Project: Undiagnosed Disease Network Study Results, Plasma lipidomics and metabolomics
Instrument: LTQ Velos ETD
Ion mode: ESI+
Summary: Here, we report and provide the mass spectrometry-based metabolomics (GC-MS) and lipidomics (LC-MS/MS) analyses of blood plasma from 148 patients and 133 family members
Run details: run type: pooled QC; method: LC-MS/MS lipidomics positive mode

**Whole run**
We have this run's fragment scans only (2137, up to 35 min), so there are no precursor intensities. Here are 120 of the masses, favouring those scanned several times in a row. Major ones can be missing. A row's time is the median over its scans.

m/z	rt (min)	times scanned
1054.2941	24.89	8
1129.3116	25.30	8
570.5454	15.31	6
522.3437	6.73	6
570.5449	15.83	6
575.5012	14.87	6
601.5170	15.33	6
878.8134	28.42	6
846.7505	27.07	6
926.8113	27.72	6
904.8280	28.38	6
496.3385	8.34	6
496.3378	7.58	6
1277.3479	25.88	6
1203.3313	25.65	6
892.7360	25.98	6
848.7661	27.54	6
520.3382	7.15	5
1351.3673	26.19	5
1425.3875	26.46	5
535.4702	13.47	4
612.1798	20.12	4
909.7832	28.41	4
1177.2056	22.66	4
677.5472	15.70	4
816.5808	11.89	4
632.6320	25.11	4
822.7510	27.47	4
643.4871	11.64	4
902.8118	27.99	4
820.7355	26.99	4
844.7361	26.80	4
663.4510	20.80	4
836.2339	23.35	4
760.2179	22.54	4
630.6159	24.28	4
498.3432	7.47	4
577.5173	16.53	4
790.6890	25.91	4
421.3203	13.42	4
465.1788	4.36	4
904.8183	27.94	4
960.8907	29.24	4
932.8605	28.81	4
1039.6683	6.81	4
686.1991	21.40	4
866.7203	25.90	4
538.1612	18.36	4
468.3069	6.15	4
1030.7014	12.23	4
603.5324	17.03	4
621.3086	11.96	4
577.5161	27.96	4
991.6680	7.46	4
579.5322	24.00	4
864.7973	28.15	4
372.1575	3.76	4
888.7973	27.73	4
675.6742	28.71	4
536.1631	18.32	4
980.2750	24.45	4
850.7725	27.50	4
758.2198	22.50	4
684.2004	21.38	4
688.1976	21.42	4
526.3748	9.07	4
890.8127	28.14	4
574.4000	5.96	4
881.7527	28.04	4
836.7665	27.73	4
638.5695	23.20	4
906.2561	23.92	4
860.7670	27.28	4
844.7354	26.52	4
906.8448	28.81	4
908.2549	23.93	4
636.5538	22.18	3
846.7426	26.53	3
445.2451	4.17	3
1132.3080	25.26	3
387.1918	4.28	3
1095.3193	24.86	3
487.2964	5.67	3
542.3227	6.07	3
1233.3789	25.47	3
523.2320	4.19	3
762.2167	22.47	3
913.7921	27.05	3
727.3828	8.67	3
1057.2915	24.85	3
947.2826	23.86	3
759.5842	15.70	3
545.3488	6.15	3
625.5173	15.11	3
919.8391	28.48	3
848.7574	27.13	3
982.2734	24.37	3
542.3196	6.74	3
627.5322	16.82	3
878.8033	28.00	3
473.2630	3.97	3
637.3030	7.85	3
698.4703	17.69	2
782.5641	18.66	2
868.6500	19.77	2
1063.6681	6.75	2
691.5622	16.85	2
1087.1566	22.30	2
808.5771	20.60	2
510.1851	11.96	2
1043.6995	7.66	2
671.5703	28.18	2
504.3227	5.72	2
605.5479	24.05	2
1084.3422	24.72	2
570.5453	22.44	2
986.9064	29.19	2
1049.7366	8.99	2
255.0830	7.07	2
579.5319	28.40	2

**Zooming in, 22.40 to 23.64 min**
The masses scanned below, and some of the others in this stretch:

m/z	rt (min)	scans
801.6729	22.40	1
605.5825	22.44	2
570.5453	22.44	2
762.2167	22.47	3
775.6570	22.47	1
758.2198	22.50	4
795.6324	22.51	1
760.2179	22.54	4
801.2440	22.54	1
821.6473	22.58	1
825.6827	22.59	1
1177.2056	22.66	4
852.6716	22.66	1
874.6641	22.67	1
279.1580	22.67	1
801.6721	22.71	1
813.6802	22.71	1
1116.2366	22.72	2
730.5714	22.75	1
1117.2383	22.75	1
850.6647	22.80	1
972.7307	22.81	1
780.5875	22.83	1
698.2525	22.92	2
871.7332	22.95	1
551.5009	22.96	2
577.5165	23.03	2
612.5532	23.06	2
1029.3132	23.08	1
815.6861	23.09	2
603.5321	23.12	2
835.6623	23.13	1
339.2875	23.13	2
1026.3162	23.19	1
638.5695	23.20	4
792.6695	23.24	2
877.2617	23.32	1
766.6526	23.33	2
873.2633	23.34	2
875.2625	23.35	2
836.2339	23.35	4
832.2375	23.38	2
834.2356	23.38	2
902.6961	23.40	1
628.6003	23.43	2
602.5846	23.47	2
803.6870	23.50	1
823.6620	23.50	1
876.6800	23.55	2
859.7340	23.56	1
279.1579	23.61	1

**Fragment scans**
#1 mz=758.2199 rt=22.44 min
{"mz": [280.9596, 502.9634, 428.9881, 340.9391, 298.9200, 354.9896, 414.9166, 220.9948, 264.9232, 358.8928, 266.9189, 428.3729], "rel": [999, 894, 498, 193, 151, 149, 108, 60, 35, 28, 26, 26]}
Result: Likely siloxane background ion. This scan alone may not settle the call.

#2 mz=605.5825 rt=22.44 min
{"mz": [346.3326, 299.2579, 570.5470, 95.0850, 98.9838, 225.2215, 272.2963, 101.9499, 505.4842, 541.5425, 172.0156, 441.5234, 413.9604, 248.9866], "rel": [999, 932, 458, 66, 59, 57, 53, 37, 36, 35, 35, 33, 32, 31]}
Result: Mass differences fit H2O + NH3 to 570.5470. Low-mass fragments fit 95.0850 C7H11+.

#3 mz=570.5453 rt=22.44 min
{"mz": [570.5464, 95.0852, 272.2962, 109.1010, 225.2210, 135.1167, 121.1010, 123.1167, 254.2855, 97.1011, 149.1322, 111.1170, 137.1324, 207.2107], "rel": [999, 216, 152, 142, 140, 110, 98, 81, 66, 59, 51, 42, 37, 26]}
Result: Low-mass fragments fit 135.1167 C10H15+, 123.1167 C9H15+, 121.1010 C9H13+, 109.1010 C8H13+, 95.0852 C7H11+.

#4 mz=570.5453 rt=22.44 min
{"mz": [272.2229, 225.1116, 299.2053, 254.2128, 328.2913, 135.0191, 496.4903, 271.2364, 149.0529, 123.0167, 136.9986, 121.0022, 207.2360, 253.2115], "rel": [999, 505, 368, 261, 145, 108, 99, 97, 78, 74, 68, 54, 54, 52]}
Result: Ion formula probably C35H72NO4+. This scan alone may not settle the call.

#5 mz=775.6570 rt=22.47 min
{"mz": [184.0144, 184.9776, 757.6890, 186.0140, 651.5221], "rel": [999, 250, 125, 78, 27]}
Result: Ion formula probably C44H90N2O6P+. The selected precursor is its M+2 isotope peak.

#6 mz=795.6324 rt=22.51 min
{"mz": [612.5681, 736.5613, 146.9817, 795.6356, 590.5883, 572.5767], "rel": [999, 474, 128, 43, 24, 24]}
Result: Mass differences fit C3H9N to 736.5613. Assigned product ions: 736.5613 C41H80NNaO6P+, 146.9817 C2H5NaO4P+. Ion C44H89N2NaO6P+, likely [M+Na]+ of C44H89N2O6P; structure open.

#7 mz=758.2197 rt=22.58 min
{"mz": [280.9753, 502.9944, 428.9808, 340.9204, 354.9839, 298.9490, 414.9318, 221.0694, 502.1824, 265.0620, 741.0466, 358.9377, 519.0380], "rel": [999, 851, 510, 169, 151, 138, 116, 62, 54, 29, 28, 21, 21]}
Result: Likely siloxane background ion. This scan alone may not settle the call.

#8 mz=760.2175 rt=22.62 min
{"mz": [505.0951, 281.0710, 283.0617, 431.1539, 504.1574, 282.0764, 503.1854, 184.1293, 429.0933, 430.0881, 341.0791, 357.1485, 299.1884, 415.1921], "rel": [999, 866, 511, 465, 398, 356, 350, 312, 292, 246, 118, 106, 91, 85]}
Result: Likely siloxane background ion. This scan alone may not settle the call.

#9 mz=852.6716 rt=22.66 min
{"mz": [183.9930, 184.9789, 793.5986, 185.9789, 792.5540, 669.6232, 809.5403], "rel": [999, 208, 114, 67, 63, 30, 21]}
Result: Mass differences fit C3H9N to 793.5986. Ion formula probably C50H93NO7P+. The selected precursor is its M+2 isotope peak.

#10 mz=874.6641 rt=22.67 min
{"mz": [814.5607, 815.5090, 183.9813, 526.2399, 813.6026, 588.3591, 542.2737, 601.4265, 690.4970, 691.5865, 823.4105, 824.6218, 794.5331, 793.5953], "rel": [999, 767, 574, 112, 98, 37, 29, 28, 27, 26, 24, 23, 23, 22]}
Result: Ion formula probably C52H93NO7P+. This scan alone may not settle the call. Much of the strong signal is not assigned to this ion.

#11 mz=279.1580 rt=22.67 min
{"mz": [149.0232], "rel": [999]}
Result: Ion C16H23O4+, likely [M+H]+ of C16H22O4; structure open.
Structure candidates for C16H22O4 [M+H]+, most likely first:
- Dibutyl phthalate, CCCCOC(=O)c1ccccc1C(=O)OCCCC: 27%
- Diisobutyl phthalate, CC(C)COC(=O)c1ccccc1C(=O)OCC(C)C: 8%
- Octyl hydrogen phthalate, CCCCCCCCOC(=O)c1ccccc1C(=O)O: 8%
- none of these: 57%

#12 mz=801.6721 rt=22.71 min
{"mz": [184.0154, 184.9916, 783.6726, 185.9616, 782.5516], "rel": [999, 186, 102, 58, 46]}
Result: Ion formula probably C54H89O4+.

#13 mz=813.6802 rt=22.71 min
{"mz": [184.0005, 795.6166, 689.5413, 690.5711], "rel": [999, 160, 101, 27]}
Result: Ion formula probably C47H94N2O6P+. This scan alone may not settle the call.

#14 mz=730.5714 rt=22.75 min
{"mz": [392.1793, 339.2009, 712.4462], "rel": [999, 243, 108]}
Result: Ion formula probably C41H81NO7P+. This scan alone may not settle the call.

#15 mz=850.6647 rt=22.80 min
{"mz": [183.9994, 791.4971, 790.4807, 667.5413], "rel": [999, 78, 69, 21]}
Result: Tentatively the lipid PC 42:3 (C50H94NO8P, [M+H-H2O]+).

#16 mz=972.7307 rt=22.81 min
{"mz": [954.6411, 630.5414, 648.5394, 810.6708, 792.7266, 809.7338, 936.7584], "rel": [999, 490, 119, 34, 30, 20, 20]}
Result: Composition C54H102NO13+; not identified further. This scan alone may not settle the call. Much of the strong signal is not assigned to this ion.

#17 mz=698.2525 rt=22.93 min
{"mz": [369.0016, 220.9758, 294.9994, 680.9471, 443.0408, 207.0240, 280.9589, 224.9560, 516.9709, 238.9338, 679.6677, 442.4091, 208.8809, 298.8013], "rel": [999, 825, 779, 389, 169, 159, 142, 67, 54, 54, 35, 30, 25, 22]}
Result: Likely siloxane background ion. This scan alone may not settle the call.

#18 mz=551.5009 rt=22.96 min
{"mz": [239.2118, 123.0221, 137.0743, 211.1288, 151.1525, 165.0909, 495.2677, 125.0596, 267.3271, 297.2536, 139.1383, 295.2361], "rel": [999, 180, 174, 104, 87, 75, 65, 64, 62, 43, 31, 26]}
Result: Composition C35H67O4+; not identified further. This scan alone may not settle the call.

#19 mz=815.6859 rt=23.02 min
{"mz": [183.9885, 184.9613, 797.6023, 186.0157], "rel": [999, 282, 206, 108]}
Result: Tentatively the lipid SM 42:2;O2 (C47H93N2O6P, [M+H]+). The selected precursor is its M+2 isotope peak.

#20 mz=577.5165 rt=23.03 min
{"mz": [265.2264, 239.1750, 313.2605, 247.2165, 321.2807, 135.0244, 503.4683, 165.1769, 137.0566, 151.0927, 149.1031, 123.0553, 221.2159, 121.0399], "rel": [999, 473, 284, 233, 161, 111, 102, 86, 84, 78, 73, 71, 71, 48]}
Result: Composition C37H69O4+; not identified further. This scan alone may not settle the call. Much of the strong signal is not assigned to this ion.

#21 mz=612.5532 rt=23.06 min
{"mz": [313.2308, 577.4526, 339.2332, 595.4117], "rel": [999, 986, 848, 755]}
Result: Ion formula probably C37H74NO5+. Much of the strong signal is not assigned to this ion.

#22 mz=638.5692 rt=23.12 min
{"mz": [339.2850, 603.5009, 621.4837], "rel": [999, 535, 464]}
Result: Ion formula probably C39H76NO5+. Much of the strong signal is not assigned to this ion.

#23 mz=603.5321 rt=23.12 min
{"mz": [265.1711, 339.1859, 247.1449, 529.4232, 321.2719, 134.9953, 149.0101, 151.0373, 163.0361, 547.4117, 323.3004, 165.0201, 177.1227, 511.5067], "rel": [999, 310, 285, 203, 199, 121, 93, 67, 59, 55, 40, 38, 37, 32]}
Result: Ion formula probably C39H71O4+. Much of the strong signal is not assigned to this ion.

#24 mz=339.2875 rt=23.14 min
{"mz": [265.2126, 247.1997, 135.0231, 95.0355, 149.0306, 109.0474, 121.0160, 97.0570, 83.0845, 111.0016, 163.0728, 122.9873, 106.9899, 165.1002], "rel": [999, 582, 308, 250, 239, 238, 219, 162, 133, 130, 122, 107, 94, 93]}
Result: Composition C21H39O3+; not identified further. This scan alone may not settle the call. Much of the strong signal is not assigned to this ion.

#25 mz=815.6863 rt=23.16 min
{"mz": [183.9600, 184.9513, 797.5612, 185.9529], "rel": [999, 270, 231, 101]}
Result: Ion formula probably C47H94N2O6P+. The selected precursor is its M+2 isotope peak.

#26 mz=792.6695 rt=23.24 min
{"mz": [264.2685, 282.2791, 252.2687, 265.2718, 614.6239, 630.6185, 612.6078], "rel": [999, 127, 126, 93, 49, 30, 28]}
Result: Assigned product ions: 614.6239 C42H80NO+, 282.2791 C18H36NO+, 264.2685 C18H34N+, 252.2687 C17H34N+. Likely the lipid HexCer 42:2;O2 (C48H91NO8, [M+H-H2O]+).

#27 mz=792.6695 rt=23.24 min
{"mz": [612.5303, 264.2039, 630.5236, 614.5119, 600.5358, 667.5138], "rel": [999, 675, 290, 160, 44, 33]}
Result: Likely the lipid HexCer 42:2;O2 (C48H91NO8, [M+H-H2O]+). This scan alone may not settle the call.

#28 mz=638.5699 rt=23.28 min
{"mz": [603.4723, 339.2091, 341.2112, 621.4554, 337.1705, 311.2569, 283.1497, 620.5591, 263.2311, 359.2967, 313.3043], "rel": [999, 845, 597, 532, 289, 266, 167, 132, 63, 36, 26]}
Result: Mass differences fit H2O to 620.5591. Ion formula probably C39H76NO5+.

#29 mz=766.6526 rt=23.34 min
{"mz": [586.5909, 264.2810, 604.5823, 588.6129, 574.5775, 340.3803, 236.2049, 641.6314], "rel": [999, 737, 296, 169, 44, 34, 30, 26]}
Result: Mass differences fit C6H12O6 to 586.5909. Ion C46H88NO7+, likely [M+H-H2O]+ of C46H89NO8; structure open. This scan alone may not settle the call.

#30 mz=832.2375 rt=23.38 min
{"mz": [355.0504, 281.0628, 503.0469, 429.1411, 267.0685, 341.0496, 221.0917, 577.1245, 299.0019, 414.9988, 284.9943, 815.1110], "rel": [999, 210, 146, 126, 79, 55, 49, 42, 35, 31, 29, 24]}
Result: Likely siloxane background ion. This scan alone may not settle the call.

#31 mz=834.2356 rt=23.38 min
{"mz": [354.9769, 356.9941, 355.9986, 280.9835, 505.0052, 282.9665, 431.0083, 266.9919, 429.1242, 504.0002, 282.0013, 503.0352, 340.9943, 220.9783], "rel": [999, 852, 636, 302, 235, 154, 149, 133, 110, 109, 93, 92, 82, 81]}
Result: Likely siloxane background ion. This scan alone may not settle the call.

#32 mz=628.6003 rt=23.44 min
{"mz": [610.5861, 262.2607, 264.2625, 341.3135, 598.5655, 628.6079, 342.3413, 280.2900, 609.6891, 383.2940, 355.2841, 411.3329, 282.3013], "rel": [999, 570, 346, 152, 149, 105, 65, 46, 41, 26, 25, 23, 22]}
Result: Composition C42H78NO2+; not identified further. This scan alone may not settle the call.

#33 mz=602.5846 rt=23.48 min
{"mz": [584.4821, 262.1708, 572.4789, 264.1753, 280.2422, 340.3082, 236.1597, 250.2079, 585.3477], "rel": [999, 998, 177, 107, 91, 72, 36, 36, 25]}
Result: Composition C40H76NO2+; not identified further. This scan alone may not settle the call. Much of the strong signal is not assigned to this ion.

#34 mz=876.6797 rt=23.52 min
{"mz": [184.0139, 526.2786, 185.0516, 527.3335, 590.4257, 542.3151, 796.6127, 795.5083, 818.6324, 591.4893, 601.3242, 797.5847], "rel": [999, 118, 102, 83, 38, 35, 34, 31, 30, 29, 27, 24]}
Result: Ion formula probably C52H95NO7P+. This scan alone may not settle the call.

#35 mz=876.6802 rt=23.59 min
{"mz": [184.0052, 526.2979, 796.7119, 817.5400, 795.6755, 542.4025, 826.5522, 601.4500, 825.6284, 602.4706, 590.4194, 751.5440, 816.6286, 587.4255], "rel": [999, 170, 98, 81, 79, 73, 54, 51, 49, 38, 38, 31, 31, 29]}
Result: Ion formula probably C52H95NO7P+. This scan alone may not settle the call. Much of the strong signal is not assigned to this ion.

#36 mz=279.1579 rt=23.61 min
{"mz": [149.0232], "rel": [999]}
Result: Ion C16H23O4+, likely [M+H]+ of C16H22O4; structure open.
Structure candidates for C16H22O4 [M+H]+, most likely first:
- Dibutyl phthalate, CCCCOC(=O)c1ccccc1C(=O)OCCCC: 27%
- Diisobutyl phthalate, CC(C)COC(=O)c1ccccc1C(=O)OCC(C)C: 6%
- Octyl hydrogen phthalate, CCCCCCCCOC(=O)c1ccccc1C(=O)O: 5%
- none of these: 62%

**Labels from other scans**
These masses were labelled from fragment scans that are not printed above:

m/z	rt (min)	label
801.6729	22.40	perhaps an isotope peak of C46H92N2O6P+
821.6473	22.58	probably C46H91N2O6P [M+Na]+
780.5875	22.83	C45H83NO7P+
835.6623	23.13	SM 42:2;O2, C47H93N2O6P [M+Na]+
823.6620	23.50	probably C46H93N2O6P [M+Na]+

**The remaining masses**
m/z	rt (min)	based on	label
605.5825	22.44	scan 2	not assigned
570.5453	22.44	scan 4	tentatively C35H72NO4+
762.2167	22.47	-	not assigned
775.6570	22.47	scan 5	perhaps an isotope peak of C44H90N2O6P+
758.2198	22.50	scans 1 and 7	probably a siloxane background ion
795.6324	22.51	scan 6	probably C44H89N2O6P [M+Na]+
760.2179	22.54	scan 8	probably a siloxane background ion
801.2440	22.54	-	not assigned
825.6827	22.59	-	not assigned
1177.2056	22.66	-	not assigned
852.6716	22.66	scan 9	perhaps an isotope peak of C50H93NO7P+
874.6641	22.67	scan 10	tentatively C52H93NO7P+ (the spectrum may be mixed)
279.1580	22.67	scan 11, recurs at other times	probably C16H22O4 [M+H]+ (perhaps background, or a peak's tail)
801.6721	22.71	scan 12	tentatively C54H89O4+
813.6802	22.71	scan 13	tentatively C47H94N2O6P+
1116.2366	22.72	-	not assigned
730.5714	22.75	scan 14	tentatively C41H81NO7P+
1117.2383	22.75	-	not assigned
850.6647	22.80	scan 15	tentatively PC 42:3, C50H94NO8P [M+H-H2O]+
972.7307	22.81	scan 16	probably C54H102NO13+ (the spectrum may be mixed)
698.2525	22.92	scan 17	probably a siloxane background ion
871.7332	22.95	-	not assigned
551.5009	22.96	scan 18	probably C35H67O4+
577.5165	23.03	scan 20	probably C37H69O4+ (the spectrum may be mixed)
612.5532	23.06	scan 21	tentatively C37H74NO5+ (the spectrum may be mixed)
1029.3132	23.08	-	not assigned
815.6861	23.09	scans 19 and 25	perhaps an isotope peak of C47H94N2O6P+
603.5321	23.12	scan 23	tentatively C39H71O4+ (the spectrum may be mixed)
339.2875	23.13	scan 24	probably C21H39O3+ (the spectrum may be mixed)
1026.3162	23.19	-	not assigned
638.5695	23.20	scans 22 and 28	tentatively C39H76NO5+ (the spectrum may be mixed)
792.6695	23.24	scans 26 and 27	likely HexCer 42:2;O2, C48H91NO8 [M+H-H2O]+
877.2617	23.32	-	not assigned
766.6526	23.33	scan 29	probably C46H89NO8 [M+H-H2O]+
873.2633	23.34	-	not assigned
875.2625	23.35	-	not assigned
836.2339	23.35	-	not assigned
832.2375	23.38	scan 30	probably a siloxane background ion
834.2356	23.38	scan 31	probably a siloxane background ion
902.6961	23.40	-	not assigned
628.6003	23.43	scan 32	probably C42H78NO2+
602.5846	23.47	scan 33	probably C40H76NO2+ (the spectrum may be mixed)
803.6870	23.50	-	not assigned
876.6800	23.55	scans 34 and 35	tentatively C52H95NO7P+
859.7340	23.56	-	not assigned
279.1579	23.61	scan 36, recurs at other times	probably C16H22O4 [M+H]+ (perhaps background, or a peak's tail)